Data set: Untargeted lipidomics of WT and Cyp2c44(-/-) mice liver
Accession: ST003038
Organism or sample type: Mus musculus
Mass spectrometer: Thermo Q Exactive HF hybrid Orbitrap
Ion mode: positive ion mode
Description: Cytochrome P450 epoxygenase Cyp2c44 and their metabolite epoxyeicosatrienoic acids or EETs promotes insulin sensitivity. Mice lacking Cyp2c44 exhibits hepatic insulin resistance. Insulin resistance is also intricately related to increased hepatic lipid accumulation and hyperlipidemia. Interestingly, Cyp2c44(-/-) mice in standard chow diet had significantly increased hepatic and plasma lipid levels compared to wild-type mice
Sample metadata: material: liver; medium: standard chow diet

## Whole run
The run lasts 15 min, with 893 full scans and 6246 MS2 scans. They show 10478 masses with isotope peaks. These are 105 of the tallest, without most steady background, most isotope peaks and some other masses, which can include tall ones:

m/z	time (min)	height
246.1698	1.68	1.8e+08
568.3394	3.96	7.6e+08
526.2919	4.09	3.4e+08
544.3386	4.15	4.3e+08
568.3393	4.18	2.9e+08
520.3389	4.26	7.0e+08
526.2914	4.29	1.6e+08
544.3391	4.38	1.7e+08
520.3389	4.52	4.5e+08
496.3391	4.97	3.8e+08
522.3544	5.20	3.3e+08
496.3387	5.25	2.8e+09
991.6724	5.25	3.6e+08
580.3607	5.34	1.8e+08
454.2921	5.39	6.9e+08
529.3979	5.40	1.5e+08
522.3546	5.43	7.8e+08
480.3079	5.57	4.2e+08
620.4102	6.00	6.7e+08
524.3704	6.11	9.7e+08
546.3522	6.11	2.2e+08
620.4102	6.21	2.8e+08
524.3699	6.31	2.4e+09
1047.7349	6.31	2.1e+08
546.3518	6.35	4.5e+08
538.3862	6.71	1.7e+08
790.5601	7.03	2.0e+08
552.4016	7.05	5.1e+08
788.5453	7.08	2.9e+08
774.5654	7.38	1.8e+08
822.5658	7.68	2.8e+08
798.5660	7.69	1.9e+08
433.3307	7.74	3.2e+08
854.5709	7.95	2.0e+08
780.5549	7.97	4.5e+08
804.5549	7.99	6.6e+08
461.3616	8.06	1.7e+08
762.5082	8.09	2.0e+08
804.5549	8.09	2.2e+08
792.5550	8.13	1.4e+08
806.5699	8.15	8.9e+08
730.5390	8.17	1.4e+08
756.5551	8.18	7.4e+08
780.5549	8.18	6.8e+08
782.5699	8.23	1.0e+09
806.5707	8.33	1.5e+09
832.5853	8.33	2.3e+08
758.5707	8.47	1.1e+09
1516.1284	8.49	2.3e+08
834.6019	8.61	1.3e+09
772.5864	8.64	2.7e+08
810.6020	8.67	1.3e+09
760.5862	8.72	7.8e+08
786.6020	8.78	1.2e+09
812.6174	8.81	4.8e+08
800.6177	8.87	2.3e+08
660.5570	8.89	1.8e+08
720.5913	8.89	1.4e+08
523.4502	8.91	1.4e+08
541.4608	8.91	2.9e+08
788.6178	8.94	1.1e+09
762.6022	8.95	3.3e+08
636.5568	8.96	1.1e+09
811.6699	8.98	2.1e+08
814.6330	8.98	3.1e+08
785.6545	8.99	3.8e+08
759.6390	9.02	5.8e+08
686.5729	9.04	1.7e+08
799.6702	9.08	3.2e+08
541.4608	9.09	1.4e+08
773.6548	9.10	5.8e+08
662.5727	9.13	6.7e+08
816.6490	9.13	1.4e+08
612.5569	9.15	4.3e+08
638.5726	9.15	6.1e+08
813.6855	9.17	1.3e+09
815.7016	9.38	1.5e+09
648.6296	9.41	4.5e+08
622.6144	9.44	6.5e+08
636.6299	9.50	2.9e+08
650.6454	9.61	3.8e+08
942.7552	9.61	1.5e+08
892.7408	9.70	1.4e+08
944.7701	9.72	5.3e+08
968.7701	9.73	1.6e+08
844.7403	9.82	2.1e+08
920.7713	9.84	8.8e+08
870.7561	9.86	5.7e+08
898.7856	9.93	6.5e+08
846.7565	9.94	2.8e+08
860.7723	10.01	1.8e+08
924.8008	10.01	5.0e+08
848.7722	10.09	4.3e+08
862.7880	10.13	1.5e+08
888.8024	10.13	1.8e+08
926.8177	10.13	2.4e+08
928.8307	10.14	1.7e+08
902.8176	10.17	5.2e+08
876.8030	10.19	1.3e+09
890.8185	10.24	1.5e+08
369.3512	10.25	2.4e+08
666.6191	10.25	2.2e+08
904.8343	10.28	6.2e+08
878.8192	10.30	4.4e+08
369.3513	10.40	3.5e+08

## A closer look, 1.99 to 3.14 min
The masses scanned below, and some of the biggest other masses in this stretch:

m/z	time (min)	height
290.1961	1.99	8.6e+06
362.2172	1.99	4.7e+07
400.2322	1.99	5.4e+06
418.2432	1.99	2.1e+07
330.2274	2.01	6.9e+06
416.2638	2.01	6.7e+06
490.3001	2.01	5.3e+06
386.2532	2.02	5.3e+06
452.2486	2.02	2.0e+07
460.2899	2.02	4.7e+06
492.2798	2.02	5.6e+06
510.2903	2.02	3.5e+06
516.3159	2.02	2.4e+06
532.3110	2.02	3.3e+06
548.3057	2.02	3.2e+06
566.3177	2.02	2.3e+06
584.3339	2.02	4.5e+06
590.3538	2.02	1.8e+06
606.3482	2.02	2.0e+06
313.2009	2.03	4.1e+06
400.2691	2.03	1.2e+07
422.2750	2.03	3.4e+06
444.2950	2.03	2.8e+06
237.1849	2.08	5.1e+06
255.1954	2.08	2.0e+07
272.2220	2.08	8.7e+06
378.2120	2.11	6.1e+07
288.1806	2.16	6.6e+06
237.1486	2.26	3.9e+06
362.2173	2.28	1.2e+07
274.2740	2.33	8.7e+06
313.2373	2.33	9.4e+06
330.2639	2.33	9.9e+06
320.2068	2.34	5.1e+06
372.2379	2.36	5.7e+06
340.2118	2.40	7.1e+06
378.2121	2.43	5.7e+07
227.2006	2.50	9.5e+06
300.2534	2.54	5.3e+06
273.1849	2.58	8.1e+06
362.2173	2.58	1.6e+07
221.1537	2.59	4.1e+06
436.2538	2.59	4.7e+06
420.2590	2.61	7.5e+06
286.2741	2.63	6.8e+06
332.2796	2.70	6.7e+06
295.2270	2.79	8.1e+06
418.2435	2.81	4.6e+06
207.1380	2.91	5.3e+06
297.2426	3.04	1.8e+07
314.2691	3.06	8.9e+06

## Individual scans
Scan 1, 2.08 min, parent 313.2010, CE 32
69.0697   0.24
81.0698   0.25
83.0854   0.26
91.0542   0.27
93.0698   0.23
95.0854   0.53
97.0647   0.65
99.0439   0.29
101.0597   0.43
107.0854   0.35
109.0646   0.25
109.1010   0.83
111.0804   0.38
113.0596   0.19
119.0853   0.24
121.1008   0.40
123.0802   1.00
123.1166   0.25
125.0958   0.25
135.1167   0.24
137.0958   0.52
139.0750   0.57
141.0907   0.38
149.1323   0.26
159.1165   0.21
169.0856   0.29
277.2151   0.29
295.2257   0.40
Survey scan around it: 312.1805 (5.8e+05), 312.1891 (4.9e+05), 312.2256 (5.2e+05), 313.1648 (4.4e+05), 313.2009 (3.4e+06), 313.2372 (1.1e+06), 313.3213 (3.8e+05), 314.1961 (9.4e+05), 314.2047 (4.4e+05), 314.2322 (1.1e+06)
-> Fragment formulas: 109.1010 C8H13+, 97.0647 C6H9O+. Likely formula C17H28O5 ([M+H]+, ion C17H29O5+).

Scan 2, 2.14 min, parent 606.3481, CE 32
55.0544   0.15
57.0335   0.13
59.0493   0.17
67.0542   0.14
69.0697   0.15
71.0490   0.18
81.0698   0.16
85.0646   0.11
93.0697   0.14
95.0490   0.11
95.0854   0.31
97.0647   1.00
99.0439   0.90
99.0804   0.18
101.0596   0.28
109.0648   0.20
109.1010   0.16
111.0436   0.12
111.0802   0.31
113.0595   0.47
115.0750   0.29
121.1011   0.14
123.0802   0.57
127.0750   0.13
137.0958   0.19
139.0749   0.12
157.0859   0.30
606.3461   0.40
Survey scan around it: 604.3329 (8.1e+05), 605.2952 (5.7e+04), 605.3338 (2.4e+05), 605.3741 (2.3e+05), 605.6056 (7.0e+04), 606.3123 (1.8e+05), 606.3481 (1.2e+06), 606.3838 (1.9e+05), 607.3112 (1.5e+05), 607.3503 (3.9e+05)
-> Peaks explained: 113.0595 C6H9O2+, 99.0439 C5H7O2+, 97.0647 C6H9O+. Tentative composition C29H52NO12+.

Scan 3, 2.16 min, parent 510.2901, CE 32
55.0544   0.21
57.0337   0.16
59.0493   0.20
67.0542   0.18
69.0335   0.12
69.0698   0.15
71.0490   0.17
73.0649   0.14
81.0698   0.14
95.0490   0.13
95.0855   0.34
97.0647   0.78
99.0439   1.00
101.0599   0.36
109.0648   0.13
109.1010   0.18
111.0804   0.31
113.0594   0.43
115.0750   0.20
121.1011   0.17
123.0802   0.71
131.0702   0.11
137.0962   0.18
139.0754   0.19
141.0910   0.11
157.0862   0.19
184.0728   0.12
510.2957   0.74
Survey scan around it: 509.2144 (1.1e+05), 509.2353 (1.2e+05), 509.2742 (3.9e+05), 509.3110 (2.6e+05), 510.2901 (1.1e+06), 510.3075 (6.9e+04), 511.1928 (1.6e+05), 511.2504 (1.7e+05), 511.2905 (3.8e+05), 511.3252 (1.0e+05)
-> By mass alone: 157.0862 C8H13O3+, 95.0855 C7H11+, 67.0542 C5H7+, 59.0493 C3H7O+, 55.0544 C4H7+. Tentative formulas, best first: C23H44NO11+, score 0.26; C27H44NO6S+, score 0.26.

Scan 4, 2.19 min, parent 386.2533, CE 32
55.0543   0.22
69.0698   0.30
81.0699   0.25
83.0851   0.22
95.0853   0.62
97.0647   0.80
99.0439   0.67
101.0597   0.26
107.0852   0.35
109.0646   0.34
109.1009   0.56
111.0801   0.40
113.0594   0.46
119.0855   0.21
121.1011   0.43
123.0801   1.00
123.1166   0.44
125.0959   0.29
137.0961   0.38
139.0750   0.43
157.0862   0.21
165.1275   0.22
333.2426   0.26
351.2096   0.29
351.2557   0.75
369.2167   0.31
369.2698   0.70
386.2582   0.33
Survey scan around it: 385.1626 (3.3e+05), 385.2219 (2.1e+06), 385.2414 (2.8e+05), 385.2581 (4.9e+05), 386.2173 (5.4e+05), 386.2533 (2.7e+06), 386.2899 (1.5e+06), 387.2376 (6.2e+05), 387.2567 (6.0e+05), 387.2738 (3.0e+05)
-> Tentative composition C20H36NO6+. Another ion of the same compound would help confirm this.

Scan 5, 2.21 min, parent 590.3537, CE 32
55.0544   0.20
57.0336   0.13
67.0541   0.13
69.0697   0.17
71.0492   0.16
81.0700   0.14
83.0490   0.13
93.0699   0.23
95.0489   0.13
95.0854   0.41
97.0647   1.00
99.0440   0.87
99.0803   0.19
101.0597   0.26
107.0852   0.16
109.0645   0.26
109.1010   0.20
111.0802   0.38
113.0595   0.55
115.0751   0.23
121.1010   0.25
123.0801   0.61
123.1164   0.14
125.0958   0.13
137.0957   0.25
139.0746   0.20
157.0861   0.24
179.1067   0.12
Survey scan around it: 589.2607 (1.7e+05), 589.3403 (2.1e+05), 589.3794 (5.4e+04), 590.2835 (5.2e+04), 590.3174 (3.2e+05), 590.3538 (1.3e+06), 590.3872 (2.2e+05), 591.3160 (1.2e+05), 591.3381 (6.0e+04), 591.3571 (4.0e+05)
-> Assigned ions: 113.0595 C6H9O2+, 111.0802 C7H11O+, 109.0645 C7H9O+, 99.0440 C5H7O2+, 97.0647 C6H9O+, 95.0854 C7H11+. Tentative composition C29H52NO11+.

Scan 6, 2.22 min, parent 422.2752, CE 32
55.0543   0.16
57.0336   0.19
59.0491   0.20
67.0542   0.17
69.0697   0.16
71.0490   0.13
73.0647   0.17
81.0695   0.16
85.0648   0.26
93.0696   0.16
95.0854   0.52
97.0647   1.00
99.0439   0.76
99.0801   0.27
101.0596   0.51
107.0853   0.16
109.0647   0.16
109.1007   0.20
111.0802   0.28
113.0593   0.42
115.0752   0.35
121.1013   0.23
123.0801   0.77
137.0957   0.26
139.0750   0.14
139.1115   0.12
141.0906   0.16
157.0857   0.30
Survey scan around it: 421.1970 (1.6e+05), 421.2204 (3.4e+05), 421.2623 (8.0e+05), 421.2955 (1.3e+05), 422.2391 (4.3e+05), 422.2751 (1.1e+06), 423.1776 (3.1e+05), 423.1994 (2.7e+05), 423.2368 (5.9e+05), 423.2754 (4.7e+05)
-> Fragments: 101.0596 C5H9O2+, 99.0439 C5H7O2+, 97.0647 C6H9O+, 95.0854 C7H11+. Likely formula C20H36O8 ([M+NH4]+, ion C20H40NO8+).

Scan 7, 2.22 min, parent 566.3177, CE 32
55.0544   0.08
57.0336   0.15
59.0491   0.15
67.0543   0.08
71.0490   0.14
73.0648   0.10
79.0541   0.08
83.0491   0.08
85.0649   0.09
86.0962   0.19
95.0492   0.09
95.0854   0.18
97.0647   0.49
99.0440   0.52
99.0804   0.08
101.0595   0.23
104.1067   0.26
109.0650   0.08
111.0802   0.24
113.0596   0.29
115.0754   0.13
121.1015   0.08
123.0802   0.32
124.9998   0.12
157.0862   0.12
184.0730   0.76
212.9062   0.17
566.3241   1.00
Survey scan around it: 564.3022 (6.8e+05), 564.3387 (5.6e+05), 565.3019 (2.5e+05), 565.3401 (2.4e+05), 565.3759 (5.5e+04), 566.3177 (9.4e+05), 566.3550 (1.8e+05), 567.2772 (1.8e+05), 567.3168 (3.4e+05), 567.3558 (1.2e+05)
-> Tentative composition C28H50NNaO7P+. The call may need more than this one scan.

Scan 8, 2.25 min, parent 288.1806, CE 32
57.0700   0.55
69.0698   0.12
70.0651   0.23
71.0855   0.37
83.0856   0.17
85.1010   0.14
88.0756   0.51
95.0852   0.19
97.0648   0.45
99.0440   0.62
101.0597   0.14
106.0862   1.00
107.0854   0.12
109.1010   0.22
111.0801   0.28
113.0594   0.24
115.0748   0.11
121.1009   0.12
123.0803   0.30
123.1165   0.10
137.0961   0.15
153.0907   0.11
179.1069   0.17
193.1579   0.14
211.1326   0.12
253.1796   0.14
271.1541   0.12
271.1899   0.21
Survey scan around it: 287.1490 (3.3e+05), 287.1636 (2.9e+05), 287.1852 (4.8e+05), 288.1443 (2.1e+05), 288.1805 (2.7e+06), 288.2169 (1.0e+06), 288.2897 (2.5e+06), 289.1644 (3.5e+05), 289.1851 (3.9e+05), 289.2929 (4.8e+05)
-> Fragments: 99.0440 C5H7O2+, 57.0700 C4H9+. Tentative composition C14H26NO5+. The spectrum may be mixed.

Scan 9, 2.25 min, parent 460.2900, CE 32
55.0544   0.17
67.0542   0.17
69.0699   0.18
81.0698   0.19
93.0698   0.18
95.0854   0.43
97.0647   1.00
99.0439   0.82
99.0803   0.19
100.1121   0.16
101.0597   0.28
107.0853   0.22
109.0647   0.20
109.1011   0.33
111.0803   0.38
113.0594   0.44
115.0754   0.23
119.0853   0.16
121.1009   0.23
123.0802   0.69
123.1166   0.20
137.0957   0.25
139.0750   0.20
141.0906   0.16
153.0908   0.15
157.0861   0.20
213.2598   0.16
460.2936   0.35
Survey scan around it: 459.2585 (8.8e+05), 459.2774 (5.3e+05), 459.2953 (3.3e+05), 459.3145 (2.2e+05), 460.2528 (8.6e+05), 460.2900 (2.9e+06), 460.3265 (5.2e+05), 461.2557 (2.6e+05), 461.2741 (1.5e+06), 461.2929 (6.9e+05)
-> Likely formula C23H38O8 ([M+NH4]+, ion C23H42NO8+).

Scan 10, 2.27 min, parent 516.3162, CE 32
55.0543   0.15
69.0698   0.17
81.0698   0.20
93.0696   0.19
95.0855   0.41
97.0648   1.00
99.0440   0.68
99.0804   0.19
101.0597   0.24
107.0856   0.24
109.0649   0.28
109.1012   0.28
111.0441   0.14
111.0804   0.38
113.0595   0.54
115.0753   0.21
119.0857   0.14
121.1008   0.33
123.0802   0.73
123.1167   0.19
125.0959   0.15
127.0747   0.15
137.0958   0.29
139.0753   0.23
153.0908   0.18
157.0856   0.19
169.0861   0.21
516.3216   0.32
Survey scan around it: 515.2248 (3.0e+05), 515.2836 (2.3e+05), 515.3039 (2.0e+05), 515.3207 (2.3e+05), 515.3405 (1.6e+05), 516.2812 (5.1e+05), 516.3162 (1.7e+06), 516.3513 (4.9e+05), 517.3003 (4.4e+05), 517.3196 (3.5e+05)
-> Tentative composition C26H46NO9+.
Ranked candidates for C26H42O9 [M+NH4]+:
- Pseudomonic acid D, CC(=CC(=O)OCCCCC=CCCC(=O)O)CC1OCC(CC2OC2C(C)C(C)O)C(O)C1O: 38%
- not listed: 62%

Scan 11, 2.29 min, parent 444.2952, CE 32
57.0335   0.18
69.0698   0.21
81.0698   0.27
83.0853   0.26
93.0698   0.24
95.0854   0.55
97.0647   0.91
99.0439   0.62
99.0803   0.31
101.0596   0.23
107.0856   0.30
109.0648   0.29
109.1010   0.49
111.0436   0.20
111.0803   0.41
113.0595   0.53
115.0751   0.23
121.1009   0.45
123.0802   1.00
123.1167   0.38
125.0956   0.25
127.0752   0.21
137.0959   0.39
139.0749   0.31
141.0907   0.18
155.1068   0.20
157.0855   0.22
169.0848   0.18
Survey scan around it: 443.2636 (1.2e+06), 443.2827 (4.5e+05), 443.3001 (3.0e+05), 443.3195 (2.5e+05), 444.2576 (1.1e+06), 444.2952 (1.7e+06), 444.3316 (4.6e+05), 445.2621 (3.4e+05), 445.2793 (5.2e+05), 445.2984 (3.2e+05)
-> Fragment formulas: 99.0439 C5H7O2+, 97.0647 C6H9O+. Likely formula C23H38O7 ([M+NH4]+, ion C23H42NO7+).

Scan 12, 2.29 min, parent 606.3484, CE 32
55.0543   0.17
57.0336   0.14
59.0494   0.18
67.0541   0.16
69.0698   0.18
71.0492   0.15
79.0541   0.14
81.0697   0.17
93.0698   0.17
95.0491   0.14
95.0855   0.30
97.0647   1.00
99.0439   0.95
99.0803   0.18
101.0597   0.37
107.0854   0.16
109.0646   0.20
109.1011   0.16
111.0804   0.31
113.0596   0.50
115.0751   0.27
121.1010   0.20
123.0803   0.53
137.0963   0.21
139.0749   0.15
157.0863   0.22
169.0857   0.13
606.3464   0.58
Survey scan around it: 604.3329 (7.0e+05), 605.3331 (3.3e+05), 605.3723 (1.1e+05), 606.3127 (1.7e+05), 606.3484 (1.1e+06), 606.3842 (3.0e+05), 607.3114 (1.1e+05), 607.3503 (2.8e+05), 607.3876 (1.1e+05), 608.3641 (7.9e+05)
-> Tentative composition C29H52NO12+.

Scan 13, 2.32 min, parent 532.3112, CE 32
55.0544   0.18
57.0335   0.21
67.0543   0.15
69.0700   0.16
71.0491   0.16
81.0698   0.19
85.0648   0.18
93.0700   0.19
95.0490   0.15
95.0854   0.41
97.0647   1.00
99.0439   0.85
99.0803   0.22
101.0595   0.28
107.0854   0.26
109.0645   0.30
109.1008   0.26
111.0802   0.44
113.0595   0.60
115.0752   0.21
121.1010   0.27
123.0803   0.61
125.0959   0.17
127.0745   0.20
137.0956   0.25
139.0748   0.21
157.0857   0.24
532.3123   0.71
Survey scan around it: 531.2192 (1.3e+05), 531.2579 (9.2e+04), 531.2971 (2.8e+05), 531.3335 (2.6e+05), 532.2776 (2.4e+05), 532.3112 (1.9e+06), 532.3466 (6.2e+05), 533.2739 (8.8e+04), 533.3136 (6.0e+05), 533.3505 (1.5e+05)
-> By mass alone: 109.1008 C8H13+, 107.0854 C8H11+, 95.0854 C7H11+, 93.0700 C7H9+, 57.0335 C3H5O+. Tentative formulas, best first: C26H46NO10+, score 0.59.

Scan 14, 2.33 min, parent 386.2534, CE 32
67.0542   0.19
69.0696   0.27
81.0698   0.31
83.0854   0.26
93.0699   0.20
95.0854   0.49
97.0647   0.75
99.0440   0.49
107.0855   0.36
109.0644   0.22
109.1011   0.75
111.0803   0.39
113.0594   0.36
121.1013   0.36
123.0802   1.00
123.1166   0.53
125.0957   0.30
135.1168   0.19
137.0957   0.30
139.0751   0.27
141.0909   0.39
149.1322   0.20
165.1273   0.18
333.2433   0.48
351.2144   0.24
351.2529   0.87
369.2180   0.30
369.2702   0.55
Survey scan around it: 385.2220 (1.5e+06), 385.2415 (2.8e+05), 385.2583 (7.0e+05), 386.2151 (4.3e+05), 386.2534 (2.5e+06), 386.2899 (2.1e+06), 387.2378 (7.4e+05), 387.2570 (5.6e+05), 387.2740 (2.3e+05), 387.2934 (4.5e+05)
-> Tentative composition C20H36NO6+. Another ion of the same compound would help confirm this. The spectrum may be mixed.

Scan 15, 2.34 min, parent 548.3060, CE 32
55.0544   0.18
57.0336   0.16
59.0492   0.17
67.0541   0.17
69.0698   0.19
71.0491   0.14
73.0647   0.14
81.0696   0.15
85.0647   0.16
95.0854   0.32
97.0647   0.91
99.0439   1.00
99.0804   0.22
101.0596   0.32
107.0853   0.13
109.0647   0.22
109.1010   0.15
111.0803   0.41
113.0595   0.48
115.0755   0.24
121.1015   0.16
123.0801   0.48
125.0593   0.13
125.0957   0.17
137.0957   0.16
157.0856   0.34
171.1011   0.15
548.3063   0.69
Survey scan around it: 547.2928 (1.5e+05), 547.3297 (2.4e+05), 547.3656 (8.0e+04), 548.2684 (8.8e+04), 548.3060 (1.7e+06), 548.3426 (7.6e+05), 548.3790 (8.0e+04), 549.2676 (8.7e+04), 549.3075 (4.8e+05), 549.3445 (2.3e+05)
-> By mass alone: 95.0854 C7H11+, 69.0698 C5H9+, 67.0541 C5H7+, 59.0492 C3H7O+, 55.0544 C4H7+. Tentative formulas, best first: C26H46NO11+, score 0.43.

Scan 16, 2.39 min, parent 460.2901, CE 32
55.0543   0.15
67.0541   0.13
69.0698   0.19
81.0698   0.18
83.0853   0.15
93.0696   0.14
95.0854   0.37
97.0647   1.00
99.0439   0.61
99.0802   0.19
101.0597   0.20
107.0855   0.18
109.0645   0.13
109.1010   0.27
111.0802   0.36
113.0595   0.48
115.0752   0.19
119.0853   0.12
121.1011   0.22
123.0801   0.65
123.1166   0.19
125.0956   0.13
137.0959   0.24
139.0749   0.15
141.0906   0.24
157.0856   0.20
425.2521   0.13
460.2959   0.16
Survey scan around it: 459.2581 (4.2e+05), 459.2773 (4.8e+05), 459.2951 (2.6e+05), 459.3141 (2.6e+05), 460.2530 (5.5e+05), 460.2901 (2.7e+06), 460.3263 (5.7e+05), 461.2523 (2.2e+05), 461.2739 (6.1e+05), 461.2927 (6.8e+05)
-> Losses from the precursor: H2O + NH3 to 425.2521. Assigned ions: 113.0595 C6H9O2+, 99.0439 C5H7O2+, 97.0647 C6H9O+, 95.0854 C7H11+. Likely formula C23H38O8 ([M+NH4]+, ion C23H42NO8+).

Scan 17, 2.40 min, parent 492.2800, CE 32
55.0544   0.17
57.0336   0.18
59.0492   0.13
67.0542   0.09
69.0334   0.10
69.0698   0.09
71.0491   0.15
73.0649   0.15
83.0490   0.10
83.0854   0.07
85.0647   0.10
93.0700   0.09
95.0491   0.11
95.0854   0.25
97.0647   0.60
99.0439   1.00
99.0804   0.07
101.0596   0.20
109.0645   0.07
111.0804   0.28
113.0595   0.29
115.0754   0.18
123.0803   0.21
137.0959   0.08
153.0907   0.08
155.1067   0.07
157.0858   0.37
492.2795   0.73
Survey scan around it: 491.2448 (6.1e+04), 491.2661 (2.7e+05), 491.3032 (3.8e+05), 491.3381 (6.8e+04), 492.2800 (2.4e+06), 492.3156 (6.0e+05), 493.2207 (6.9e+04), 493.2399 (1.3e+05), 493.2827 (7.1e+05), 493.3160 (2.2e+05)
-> Composition C23H42NO10+; not identified further. This scan alone may not settle the call.

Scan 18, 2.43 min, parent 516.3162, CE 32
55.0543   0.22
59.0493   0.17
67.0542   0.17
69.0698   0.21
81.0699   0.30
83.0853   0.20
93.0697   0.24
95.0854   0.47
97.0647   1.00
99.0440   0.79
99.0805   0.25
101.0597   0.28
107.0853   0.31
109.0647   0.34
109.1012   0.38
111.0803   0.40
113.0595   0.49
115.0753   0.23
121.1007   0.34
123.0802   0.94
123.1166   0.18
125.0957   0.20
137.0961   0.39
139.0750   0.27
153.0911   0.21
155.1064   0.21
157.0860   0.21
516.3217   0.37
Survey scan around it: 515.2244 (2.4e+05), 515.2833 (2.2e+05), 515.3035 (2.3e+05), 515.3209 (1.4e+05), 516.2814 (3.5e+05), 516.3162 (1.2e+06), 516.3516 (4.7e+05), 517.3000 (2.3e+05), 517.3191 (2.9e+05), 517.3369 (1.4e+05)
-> Peaks explained: 99.0440 C5H7O2+, 97.0647 C6H9O+. Tentative composition C26H46NO9+.
Ranked candidates for C26H42O9 [M+NH4]+:
- Pseudomonic acid D, CC(=CC(=O)OCCCCC=CCCC(=O)O)CC1OCC(CC2OC2C(C)C(C)O)C(O)C1O: 38%
- not listed: 62%

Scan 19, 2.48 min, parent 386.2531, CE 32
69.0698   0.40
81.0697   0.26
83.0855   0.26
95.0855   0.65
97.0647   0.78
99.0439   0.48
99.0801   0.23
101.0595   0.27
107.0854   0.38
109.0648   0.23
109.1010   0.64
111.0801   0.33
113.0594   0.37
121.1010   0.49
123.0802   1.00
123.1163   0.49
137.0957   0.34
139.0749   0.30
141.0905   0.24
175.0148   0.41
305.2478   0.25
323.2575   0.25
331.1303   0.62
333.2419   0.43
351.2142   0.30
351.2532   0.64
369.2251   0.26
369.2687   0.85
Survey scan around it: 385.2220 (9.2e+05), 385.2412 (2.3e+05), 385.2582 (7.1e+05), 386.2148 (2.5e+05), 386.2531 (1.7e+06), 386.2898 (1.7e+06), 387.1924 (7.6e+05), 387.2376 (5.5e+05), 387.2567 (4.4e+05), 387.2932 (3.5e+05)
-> Tentative composition C20H36NO6+. Another ion of the same compound would help confirm this. The spectrum may be mixed.

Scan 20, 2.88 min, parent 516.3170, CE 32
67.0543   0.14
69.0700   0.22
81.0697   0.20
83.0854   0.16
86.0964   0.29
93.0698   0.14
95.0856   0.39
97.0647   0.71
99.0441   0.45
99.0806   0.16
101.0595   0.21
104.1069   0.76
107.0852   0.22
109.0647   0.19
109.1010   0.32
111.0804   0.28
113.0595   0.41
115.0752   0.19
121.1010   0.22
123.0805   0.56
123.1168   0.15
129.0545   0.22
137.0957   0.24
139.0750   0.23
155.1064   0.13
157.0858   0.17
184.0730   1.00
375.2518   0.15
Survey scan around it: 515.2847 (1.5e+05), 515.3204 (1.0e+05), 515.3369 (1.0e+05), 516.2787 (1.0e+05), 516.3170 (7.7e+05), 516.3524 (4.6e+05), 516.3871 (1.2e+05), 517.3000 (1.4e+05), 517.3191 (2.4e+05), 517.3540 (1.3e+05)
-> By mass alone: 109.1010 C8H13+, 107.0852 C8H11+, 104.1069 C5H14NO+, 95.0856 C7H11+, 86.0964 C5H12N+. Often a marker: 104.1069 (choline); isomers are possible.

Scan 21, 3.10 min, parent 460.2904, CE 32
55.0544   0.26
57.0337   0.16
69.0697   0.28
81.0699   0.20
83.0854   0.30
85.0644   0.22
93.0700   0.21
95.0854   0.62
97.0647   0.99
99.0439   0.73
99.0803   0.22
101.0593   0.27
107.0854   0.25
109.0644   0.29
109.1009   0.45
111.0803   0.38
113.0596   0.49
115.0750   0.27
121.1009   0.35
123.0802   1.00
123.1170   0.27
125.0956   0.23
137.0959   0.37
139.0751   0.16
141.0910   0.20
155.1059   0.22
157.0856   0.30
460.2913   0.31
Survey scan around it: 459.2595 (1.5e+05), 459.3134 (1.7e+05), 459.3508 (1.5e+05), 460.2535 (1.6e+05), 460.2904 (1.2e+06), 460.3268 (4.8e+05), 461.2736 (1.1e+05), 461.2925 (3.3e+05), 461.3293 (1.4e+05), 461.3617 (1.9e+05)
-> Peaks explained: 113.0596 C6H9O2+, 99.0439 C5H7O2+, 97.0647 C6H9O+, 95.0854 C7H11+. Likely formula C23H38O8 ([M+NH4]+, ion C23H42NO8+).

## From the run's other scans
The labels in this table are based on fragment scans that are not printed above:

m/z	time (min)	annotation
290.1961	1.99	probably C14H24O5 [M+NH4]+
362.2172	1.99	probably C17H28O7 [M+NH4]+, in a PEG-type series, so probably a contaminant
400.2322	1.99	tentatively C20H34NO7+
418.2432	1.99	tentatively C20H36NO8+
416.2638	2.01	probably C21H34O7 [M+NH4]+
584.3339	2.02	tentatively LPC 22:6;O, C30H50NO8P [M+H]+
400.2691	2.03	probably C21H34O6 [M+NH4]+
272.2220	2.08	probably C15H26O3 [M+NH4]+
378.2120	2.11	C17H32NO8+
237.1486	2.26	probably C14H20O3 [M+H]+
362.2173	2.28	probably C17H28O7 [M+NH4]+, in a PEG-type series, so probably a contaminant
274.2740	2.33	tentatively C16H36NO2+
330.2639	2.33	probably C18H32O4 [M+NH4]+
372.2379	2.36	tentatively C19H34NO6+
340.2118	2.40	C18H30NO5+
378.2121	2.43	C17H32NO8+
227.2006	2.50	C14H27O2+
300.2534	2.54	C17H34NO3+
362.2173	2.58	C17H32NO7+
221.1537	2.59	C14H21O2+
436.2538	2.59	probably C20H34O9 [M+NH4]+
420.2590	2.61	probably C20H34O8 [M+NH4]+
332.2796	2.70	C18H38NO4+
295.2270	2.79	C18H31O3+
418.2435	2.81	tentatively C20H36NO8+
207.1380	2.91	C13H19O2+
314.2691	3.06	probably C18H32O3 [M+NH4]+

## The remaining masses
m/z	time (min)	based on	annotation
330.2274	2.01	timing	probably [M+NH4]+ of the molecule that gives 313.2009 (C17H28O5)
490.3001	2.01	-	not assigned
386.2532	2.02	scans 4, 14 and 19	tentatively C20H36NO6+
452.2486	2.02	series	probably an ethoxylated polymer, one of a series with steps of C2H4O
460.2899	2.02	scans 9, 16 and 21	probably C23H38O8 [M+NH4]+
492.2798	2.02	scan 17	probably C23H42NO10+, in a PEG-type series, so probably a contaminant
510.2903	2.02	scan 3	not assigned
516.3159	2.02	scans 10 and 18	tentatively C26H46NO9+
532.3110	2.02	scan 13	not assigned
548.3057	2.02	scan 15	not assigned
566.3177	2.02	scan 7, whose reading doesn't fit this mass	not assigned
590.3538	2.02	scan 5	tentatively C29H52NO11+
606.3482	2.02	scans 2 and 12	tentatively C29H52NO12+
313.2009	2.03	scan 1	probably C17H28O5 [M+H]+
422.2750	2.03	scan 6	probably C20H36O8 [M+NH4]+
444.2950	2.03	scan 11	probably C23H38O7 [M+NH4]+
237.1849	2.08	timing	probably [M+H-H2O]+ of the molecule that gives 272.2220 (C15H26O3)
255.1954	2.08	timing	probably [M+H]+ of the molecule that gives 272.2220 (C15H26O3)
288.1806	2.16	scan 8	tentatively C14H26NO5+ (the spectrum may be mixed)
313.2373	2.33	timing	probably [M+H]+ of the molecule that gives 330.2639 (C18H32O4)
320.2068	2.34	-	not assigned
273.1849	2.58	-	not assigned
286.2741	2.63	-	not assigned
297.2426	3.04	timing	probably [M+H]+ of the molecule that gives 314.2691 (C18H32O3)

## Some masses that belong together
- At 2.03 min, 2 masses probably come from one molecule, C17H28O5: 313.2009 [M+H]+ and 330.2274 [M+NH4]+.
- At 2.08 min, 3 masses probably come from one molecule, C15H26O3: 272.2220 [M+NH4]+, 255.1954 [M+H]+ and 237.1849 [M+H-H2O]+.
- At 2.33 min, 2 masses probably come from one molecule, C18H32O4: 330.2639 [M+NH4]+ and 313.2373 [M+H]+.
- At 3.06 min, 2 masses probably come from one molecule, C18H32O3: 314.2691 [M+NH4]+ and 297.2426 [M+H]+.